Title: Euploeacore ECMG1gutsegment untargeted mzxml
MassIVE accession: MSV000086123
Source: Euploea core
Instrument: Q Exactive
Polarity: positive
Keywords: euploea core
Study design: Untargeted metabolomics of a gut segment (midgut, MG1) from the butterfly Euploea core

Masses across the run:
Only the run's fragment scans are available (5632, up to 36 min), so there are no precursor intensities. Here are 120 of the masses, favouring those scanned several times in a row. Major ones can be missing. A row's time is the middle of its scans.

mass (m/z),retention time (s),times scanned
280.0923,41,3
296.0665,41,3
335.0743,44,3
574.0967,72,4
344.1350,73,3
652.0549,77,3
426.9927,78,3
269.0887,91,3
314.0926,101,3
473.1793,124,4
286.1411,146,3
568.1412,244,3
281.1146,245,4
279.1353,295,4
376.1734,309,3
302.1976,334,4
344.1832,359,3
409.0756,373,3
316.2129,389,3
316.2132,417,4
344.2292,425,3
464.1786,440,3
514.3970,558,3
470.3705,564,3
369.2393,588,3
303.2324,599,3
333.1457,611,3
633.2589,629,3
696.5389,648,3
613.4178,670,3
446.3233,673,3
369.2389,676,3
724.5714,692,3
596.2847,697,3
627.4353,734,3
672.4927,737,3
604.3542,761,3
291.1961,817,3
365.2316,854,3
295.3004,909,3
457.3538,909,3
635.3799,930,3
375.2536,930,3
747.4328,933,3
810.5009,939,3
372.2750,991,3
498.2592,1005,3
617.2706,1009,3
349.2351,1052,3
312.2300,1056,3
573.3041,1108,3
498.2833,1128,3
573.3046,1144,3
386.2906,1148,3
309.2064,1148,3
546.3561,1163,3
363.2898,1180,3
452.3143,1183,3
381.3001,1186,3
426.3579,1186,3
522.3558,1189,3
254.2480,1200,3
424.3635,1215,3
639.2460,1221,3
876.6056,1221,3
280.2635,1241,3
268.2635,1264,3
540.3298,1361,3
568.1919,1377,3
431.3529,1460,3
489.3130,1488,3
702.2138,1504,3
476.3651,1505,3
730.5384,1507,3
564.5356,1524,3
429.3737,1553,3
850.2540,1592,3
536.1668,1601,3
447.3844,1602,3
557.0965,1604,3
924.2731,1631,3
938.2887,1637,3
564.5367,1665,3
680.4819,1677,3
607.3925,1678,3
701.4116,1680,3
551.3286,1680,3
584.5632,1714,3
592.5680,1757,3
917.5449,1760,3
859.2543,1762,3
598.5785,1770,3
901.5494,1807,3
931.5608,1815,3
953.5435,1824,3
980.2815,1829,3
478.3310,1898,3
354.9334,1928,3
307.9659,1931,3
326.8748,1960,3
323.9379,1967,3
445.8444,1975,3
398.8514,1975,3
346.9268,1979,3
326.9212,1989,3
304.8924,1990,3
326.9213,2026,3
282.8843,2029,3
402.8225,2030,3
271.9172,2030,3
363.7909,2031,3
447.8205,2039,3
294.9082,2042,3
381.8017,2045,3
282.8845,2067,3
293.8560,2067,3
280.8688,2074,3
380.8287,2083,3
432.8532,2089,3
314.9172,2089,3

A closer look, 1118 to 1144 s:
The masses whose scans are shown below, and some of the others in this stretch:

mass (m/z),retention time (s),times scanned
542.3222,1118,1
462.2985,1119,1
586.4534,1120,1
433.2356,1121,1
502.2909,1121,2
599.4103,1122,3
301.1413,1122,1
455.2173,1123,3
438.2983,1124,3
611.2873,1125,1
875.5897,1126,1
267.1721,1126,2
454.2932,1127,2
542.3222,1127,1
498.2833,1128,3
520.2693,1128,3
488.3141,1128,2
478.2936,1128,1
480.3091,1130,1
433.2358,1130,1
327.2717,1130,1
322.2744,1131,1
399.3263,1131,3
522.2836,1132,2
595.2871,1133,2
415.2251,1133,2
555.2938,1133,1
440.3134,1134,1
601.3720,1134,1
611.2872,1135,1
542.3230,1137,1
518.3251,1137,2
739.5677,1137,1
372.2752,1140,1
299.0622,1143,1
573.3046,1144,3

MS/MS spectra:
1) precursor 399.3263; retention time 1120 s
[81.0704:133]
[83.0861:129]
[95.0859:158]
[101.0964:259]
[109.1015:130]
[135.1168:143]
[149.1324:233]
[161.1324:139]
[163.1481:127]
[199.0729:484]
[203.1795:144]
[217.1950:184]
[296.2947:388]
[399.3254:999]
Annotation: The ion is C27H43O2+.
Peak assignments:
  m/z 81.0704 C6H9+
  m/z 83.0861 C6H11+
  m/z 95.0859 C7H11+
  m/z 101.0964 C6H13O+
  m/z 109.1015 C8H13+
  m/z 135.1168 C10H15+
  m/z 149.1324 C11H17+
  m/z 161.1324 C12H17+
  m/z 163.1481 C12H19+
  m/z 203.1795 C15H23+
  m/z 217.1950 C16H25+
  m/z 399.3254 precursor

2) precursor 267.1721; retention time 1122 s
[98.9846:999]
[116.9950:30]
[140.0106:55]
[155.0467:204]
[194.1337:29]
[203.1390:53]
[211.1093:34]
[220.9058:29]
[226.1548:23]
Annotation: [M+H]+ of C12H27O4P; a weak lead is Tributyl phosphate, CCCCOP(=O)(OCCCC)OCCCC or something close to it.
Peak assignments:
  m/z 98.9846 H4O4P+
  m/z 155.0467 C4H12O4P+
Candidates for C12H27O4P [M+H]+, with the chance of each:
  Tributyl phosphate, CCCCOP(=O)(OCCCC)OCCCC (0.29)
  Triisobutyl phosphate, CC(C)COP(=O)(OCC(C)C)OCC(C)C (0.09)
  none of these (0.62)

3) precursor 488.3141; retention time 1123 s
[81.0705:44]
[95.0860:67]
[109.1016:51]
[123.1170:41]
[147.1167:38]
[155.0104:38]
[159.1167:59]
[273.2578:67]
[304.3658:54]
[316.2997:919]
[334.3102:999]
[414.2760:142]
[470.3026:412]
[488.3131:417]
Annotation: Mass differences fit H2O to 470.3026. Candidate ion formulas, none certain: C25H47NO6P+ 0.80; C27H42N3O5+ 0.14. If right, neutral C25H46NO6P, [M+H]+. Assuming C25H47NO6P+: peaks explained: 470.3026 C25H45NO5P+, 414.2760 C22H41NO4P+, 334.3102 C22H40NO+, 316.2997 C22H38N+, 273.2578 C20H33+, 159.1167 C12H15+, 123.1170 C9H15+, 109.1016 C8H13+, 95.0860 C7H11+, 81.0705 C6H9+. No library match.

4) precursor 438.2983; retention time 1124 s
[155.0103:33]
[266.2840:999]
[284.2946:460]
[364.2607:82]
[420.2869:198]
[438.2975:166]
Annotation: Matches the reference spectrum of LPE O-16:1: C21H44NO6P, ion [M+H]+. Double-bond position and branching are not determined.
Peak assignments:
  m/z 155.0103 C3H8O5P+
  m/z 266.2840 C18H36N+
  m/z 284.2946 C18H38NO+
  m/z 364.2607 C18H39NO4P+ (C3H6O2 lost)
  m/z 420.2869 C21H43NO5P+ (H2O lost)
  m/z 438.2975 precursor

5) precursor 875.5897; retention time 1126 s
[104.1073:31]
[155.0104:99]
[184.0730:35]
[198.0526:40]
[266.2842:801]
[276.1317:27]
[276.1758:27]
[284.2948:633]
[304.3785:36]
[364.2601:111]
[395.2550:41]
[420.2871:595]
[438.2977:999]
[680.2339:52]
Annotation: Comes out with scan 4, and together they fit one molecule, C21H44NO6P, as [M+H]+ there and [2M+H]+ here. The ion is then C42H89N2O12P2+.
Peak assignments:
  m/z 155.0104 C3H8O5P+
  m/z 198.0526 C5H13NO5P+
  m/z 266.2842 C18H36N+
  m/z 284.2948 C18H38NO+
  m/z 364.2601 C18H39NO4P+
  m/z 420.2871 C21H43NO5P+
  m/z 438.2977 C21H45NO6P+

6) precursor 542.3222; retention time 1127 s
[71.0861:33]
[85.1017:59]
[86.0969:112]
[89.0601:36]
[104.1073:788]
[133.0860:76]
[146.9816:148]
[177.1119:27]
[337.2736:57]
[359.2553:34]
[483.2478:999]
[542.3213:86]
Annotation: Likely formula C26H50NO7P ([M+Na]+, ion C26H50NNaO7P+). Likely class: Glycerophospholipids.
Peak assignments:
  m/z 85.1017 C6H13+
  m/z 86.0969 C5H12N+
  m/z 104.1073 C5H14NO+
  m/z 146.9816 C2H5NaO4P+
  m/z 337.2736 C21H37O3+
  m/z 483.2478 C23H41NaO7P+ (C3H9N lost)
  m/z 542.3213 precursor

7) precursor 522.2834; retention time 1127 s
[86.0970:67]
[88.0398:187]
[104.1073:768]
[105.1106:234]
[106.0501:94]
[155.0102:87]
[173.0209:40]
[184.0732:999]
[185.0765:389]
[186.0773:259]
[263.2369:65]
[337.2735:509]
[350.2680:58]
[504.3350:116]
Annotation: Tentatively the lipid LPS 18:2 (C24H44NO9P, [M+H]+).
Peak assignments:
  m/z 86.0970 C5H12N+
  m/z 88.0398 C3H6NO2+
  m/z 104.1073 C5H14NO+
  m/z 106.0501 C3H8NO3+
  m/z 155.0102 C3H8O5P+
  m/z 173.0209 C3H10O6P+
  m/z 184.0732 C5H15NO4P+
  m/z 263.2369 C18H31O+
  m/z 337.2735 C21H37O3+
  m/z 350.2680 C21H36NO3+

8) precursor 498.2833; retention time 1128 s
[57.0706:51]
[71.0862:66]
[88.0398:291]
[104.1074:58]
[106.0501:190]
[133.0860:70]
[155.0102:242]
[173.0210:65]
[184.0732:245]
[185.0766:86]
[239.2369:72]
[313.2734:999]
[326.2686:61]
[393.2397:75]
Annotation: Tentatively the lipid LPS 16:0 (C22H44NO9P, [M+H]+).
Peak assignments:
  m/z 57.0706 C4H9+
  m/z 71.0862 C5H11+
  m/z 88.0398 C3H6NO2+
  m/z 104.1074 C5H14NO+
  m/z 106.0501 C3H8NO3+
  m/z 133.0860 C6H13O3+
  m/z 155.0102 C3H8O5P+
  m/z 173.0210 C3H10O6P+
  m/z 184.0732 C5H15NO4P+
  m/z 239.2369 C16H31O+
  m/z 313.2734 C19H37O3+
  m/z 326.2686 C19H36NO3+
  m/z 393.2397 C19H38O6P+

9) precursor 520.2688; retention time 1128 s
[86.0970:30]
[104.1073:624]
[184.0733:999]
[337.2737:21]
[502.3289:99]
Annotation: Fragments with one fitting formula: 104.1073 C5H14NO+. Often a marker: 104.1073 (choline); isomers are possible. Candidate ion formulas, none certain: C31H38NO6+ 0.40; C24H43NO9P+ 0.18. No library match.

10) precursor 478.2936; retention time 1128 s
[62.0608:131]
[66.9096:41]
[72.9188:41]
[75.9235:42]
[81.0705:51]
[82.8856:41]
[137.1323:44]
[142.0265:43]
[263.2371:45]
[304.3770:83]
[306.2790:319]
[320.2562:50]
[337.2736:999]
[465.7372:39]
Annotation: Lipid: LPE 18:2 (C23H44NO7P, [M+H]+). Double-bond position and branching are not determined.
Peak assignments:
  m/z 62.0608 C2H8NO+
  m/z 81.0705 C6H9+
  m/z 137.1323 C10H17+
  m/z 142.0265 C2H9NO4P+
  m/z 263.2371 C18H31O+
  m/z 306.2790 C20H36NO+
  m/z 337.2736 C21H37O3+

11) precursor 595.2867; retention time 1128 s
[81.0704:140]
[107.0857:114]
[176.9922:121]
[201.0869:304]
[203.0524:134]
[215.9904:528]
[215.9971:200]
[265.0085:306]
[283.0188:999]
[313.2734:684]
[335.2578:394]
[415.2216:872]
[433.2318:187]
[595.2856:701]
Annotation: Mass differences fit C6H10O5 to 433.2318, C6H12O6 to 415.2216. Fragments with one fitting formula: 107.0857 C8H11+, 81.0704 C6H9+. No confident formula. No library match.

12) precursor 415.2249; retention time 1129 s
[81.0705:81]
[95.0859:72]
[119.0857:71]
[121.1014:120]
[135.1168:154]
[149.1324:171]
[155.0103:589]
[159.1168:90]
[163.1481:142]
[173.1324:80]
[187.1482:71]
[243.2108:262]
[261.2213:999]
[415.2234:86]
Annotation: Tentatively the lipid LPA 18:3 (C21H37O7P, [M+H-H2O]+). Another ion of the same compound would help confirm this.
Peak assignments:
  m/z 81.0705 C6H9+
  m/z 95.0859 C7H11+
  m/z 119.0857 C9H11+
  m/z 121.1014 C9H13+
  m/z 135.1168 C10H15+
  m/z 149.1324 C11H17+
  m/z 155.0103 C3H8O5P+
  m/z 159.1168 C12H15+
  m/z 163.1481 C12H19+
  m/z 173.1324 C13H17+
  m/z 187.1482 C14H19+
  m/z 243.2108 C18H27+
  m/z 261.2213 C18H29O+
  m/z 415.2234 precursor

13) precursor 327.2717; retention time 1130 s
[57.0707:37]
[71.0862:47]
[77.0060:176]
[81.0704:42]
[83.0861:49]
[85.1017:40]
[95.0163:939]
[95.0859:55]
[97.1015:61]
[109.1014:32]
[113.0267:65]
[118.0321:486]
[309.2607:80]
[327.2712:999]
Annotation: Fragments with one fitting formula: 97.1015 C7H13+, 95.0859 C7H11+, 83.0861 C6H11+, 71.0862 C5H11+. No confident formula. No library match.

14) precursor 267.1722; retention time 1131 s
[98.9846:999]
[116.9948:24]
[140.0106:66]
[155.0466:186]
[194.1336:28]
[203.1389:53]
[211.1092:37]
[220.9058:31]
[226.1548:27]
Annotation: [M+H]+ of C12H27O4P; a weak lead is Tributyl phosphate, CCCCOP(=O)(OCCCC)OCCCC or something close to it.
Peak assignments:
  m/z 98.9846 H4O4P+
  m/z 155.0466 C4H12O4P+
Candidates for C12H27O4P [M+H]+, with the chance of each:
  Tributyl phosphate, CCCCOP(=O)(OCCCC)OCCCC (0.29)
  Triisobutyl phosphate, CC(C)COP(=O)(OCC(C)C)OCC(C)C (0.09)
  none of these (0.62)

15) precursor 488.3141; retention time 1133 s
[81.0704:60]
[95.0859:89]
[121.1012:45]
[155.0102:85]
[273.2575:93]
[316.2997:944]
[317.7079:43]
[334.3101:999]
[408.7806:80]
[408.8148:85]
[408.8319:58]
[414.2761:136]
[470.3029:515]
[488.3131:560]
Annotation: Mass differences fit H2O to 470.3029. Candidate ion formulas, none certain: C25H47NO6P+ 0.81; C27H42N3O5+ 0.09. If right, neutral C25H46NO6P, [M+H]+. Assuming C25H47NO6P+: assigned product ions: 470.3029 C25H45NO5P+, 414.2761 C22H41NO4P+, 334.3101 C22H40NO+, 316.2997 C22H38N+, 273.2575 C20H33+, 155.0102 C3H8O5P+, 121.1012 C9H13+, 95.0859 C7H11+, 81.0704 C6H9+. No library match.

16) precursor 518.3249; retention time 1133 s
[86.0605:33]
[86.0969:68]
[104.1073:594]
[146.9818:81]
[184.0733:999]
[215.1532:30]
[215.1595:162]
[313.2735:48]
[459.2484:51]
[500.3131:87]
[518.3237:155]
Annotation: Likely formula C26H48NO7P ([M+H]+, ion C26H49NO7P+). Likely class: Glycerophospholipids.
Peak assignments:
  m/z 86.0969 C5H12N+
  m/z 104.1073 C5H14NO+
  m/z 184.0733 C5H15NO4P+
  m/z 313.2735 C19H37O3+
  m/z 500.3131 C26H47NO6P+ (H2O lost)
  m/z 518.3237 precursor

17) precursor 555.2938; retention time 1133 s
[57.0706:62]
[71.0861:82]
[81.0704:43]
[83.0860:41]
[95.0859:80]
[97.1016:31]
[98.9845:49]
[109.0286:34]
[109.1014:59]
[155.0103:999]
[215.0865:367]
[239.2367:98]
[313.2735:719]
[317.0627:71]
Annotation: Probably LPI 16:0, C25H49O12P, as [M+H-H2O]+.
Peak assignments:
  m/z 57.0706 C4H9+
  m/z 71.0861 C5H11+
  m/z 81.0704 C6H9+
  m/z 83.0860 C6H11+
  m/z 95.0859 C7H11+
  m/z 98.9845 H4O4P+
  m/z 109.1014 C8H13+
  m/z 155.0103 C3H8O5P+
  m/z 215.0865 C17H11+
  m/z 239.2367 C16H31O+
  m/z 313.2735 C19H37O3+
  m/z 317.0627 C9H18O10P+

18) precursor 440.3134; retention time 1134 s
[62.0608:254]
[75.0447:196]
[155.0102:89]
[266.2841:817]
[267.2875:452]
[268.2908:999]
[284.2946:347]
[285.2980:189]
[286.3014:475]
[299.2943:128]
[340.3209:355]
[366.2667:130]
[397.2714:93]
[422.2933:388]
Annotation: Mass differences fit C2H8NO4P to 299.2943. Fragments with one fitting formula: 75.0447 C3H7O2+, 62.0608 C2H8NO+. No confident formula. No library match.

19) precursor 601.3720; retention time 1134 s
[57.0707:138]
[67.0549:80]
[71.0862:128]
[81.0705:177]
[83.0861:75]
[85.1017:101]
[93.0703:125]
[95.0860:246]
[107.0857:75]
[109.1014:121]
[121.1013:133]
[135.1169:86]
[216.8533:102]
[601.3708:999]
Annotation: Fragments with one fitting formula: 135.1169 C10H15+, 121.1013 C9H13+, 109.1014 C8H13+, 107.0857 C8H11+, 95.0860 C7H11+, 93.0703 C7H9+, 85.1017 C6H13+, 83.0861 C6H11+, 81.0705 C6H9+, 71.0862 C5H11+, 67.0549 C5H7+, 57.0707 C4H9+. Candidate ion formulas, none certain: C28H58O11P+ 0.18; C35H53O8+ 0.09. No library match.

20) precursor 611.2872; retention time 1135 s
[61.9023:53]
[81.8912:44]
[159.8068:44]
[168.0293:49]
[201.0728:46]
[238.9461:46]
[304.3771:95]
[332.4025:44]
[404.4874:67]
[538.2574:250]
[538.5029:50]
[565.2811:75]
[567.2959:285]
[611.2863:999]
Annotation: Tentative composition C35H39N4O6+.

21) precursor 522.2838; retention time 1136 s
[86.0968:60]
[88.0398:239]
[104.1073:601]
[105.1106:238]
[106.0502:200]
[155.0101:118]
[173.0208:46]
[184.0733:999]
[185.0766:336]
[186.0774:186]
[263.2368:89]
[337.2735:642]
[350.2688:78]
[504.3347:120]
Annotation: Tentatively the lipid LPS 18:2 (C24H44NO9P, [M+H]+).
Peak assignments:
  m/z 86.0968 C5H12N+
  m/z 88.0398 C3H6NO2+
  m/z 104.1073 C5H14NO+
  m/z 106.0502 C3H8NO3+
  m/z 155.0101 C3H8O5P+
  m/z 173.0208 C3H10O6P+
  m/z 184.0733 C5H15NO4P+
  m/z 263.2368 C18H31O+
  m/z 337.2735 C21H37O3+
  m/z 350.2688 C21H36NO3+

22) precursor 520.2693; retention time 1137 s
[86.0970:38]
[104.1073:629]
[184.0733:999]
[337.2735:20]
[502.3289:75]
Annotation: Fragments with one fitting formula: 104.1073 C5H14NO+. Often a marker: 104.1073 (choline); isomers are possible. Candidate ion formulas, none certain: C31H38NO6+ 0.73. If right, neutral C31H37NO6, [M+H]+. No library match.

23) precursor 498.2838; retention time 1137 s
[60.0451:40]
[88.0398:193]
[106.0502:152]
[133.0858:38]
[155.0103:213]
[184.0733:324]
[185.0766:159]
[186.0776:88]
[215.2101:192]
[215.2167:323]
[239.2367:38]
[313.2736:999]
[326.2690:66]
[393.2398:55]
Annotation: Tentatively the lipid LPS 16:0 (C22H44NO9P, [M+H]+).
Peak assignments:
  m/z 88.0398 C3H6NO2+
  m/z 106.0502 C3H8NO3+
  m/z 155.0103 C3H8O5P+
  m/z 184.0733 C5H15NO4P+
  m/z 313.2736 C19H37O3+
  m/z 326.2690 C19H36NO3+
  m/z 393.2398 C19H38O6P+

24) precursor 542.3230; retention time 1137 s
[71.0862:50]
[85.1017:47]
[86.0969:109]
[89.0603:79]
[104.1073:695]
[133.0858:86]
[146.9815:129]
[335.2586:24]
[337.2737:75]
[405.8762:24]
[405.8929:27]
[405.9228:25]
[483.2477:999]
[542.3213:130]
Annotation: Likely formula C26H50NO7P ([M+Na]+, ion C26H50NNaO7P+). Likely class: Glycerophospholipids.
Peak assignments:
  m/z 71.0862 C5H11+
  m/z 85.1017 C6H13+
  m/z 86.0969 C5H12N+
  m/z 104.1073 C5H14NO+
  m/z 146.9815 C2H5NaO4P+
  m/z 337.2737 C21H37O3+
  m/z 483.2477 C23H41NaO7P+ (C3H9N lost)
  m/z 542.3213 precursor

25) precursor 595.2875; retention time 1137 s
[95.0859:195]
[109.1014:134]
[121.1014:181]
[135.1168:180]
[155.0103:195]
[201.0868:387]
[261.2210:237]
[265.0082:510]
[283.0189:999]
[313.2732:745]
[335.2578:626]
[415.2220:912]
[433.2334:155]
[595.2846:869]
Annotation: Tentatively the lipid LPI 16:0 (C25H49O12P, [M+Na]+). Another ion of the same compound would help confirm this.
Peak assignments:
  m/z 95.0859 C7H11+
  m/z 109.1014 C8H13+
  m/z 121.1014 C9H13+
  m/z 135.1168 C10H15+
  m/z 261.2210 C18H29O+
  m/z 265.0082 C6H11NaO8P+
  m/z 283.0189 C6H13NaO9P+
  m/z 313.2732 C19H37O3+
  m/z 415.2220 C19H37NaO6P+
  m/z 433.2334 C19H39NaO7P+
  m/z 595.2846 precursor

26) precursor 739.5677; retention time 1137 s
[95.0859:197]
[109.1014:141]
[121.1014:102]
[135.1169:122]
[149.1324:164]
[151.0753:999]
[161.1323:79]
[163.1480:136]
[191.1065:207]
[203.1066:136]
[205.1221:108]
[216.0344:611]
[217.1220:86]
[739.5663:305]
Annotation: Fragments with one fitting formula: 163.1480 C12H19+, 161.1323 C12H17+, 149.1324 C11H17+, 135.1169 C10H15+, 121.1014 C9H13+, 109.1014 C8H13+, 95.0859 C7H11+. Candidate ion formulas, none certain: C43H80O7P+ 0.10. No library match.

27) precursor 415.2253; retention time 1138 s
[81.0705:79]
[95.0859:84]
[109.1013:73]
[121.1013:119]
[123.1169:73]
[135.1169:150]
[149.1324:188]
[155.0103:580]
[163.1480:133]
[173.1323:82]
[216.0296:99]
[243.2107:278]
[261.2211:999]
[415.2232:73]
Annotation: Candidate ion formulas, none certain: C21H36O6P+ 0.72. Assuming C21H36O6P+: assigned product ions: 261.2211 C18H29O+, 243.2107 C18H27+, 173.1323 C13H17+, 163.1480 C12H19+, 155.0103 C3H8O5P+, 149.1324 C11H17+, 135.1169 C10H15+, 123.1169 C9H15+, 121.1013 C9H13+, 109.1013 C8H13+, 95.0859 C7H11+, 81.0705 C6H9+. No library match.

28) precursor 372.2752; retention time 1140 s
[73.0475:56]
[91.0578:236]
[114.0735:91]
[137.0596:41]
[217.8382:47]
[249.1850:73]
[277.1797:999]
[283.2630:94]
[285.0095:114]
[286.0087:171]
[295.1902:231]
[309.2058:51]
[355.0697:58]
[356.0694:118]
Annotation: Tentative composition C20H38NO5+. This spectrum alone may not be enough to confirm it.
Peak assignments:
  m/z 137.0596 C8H9O2+
  m/z 277.1797 C17H25O3+
  m/z 283.2630 C18H35O2+ (C2H3NO3 lost)
  m/z 295.1902 C17H27O4+
  m/z 309.2058 C18H29O4+

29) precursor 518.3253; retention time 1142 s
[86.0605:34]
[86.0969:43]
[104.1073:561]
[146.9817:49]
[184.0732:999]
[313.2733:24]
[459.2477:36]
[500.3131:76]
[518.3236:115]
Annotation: Likely formula C26H48NO7P ([M+H]+, ion C26H49NO7P+). Likely class: Glycerophospholipids.
Peak assignments:
  m/z 86.0969 C5H12N+
  m/z 104.1073 C5H14NO+
  m/z 184.0732 C5H15NO4P+
  m/z 500.3131 C26H47NO6P+ (H2O lost)
  m/z 518.3236 precursor

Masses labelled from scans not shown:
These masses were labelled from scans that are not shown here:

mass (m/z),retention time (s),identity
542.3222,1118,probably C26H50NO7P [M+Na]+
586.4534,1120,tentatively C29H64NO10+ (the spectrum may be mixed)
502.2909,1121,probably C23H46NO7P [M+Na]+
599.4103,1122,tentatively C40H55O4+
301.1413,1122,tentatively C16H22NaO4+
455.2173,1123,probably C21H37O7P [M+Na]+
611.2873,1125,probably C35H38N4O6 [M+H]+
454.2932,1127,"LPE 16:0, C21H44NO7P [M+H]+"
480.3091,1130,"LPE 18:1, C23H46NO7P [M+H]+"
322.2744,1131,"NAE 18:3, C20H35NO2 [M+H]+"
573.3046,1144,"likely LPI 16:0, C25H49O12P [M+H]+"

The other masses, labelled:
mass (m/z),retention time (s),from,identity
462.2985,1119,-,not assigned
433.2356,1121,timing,probably [M+H]+ of the molecule that gives 455.2173 (C21H37O7P)
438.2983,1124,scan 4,"putatively LPE O-16:1, C21H44NO6P [M+H]+"
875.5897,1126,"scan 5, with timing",probably [2M+H]+ of the molecule that gives 438.2983 (putatively LPE O-16:1)
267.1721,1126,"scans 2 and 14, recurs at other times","tentatively Tributyl phosphate or an isomer, C12H27O4P [M+H]+, usually a lab contaminant (perhaps background, or a peak's tail)"
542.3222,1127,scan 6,probably C26H50NO7P [M+Na]+
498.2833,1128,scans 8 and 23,"tentatively LPS 16:0, C22H44NO9P [M+H]+"
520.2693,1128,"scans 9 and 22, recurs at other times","not assigned (perhaps background, or a peak's tail)"
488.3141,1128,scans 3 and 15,not assigned
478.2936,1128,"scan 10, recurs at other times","LPE 18:2, C23H44NO7P [M+H]+ (perhaps background, or a peak's tail)"
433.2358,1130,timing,probably [M+H]+ of the molecule that gives 415.2251 (tentatively LPA 18:3)
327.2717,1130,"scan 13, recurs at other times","not assigned (perhaps background, or a peak's tail)"
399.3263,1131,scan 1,C27H43O2+
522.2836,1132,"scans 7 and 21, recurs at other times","tentatively LPS 18:2, C24H44NO9P [M+H]+ (perhaps background, or a peak's tail)"
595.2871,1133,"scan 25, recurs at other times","tentatively LPI 16:0, C25H49O12P [M+Na]+ (perhaps background, or a peak's tail)"
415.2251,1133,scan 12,"tentatively LPA 18:3, C21H37O7P [M+H-H2O]+"
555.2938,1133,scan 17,"likely LPI 16:0, C25H49O12P [M+H-H2O]+"
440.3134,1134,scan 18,not assigned
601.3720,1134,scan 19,not assigned
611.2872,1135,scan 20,tentatively C35H39N4O6+
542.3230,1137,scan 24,probably C26H50NO7P [M+Na]+
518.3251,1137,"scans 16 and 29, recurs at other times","probably C26H48NO7P [M+H]+ (perhaps background, or a peak's tail)"
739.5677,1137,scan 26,not assigned
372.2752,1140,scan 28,tentatively C20H38NO5+
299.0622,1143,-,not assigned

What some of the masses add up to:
- At 1123 s, 2 masses probably come from one molecule, C21H37O7P: 455.2173 [M+Na]+ and 433.2356 [M+H]+.
- At 1124 s, 2 masses probably come from one molecule, putatively LPE O-16:1 (C21H44NO6P): 438.2983 [M+H]+ and 875.5897 [2M+H]+.
- At 1133 s, 2 masses probably come from one molecule, tentatively LPA 18:3 (C21H37O7P): 415.2251 [M+H-H2O]+ and 433.2358 [M+H]+.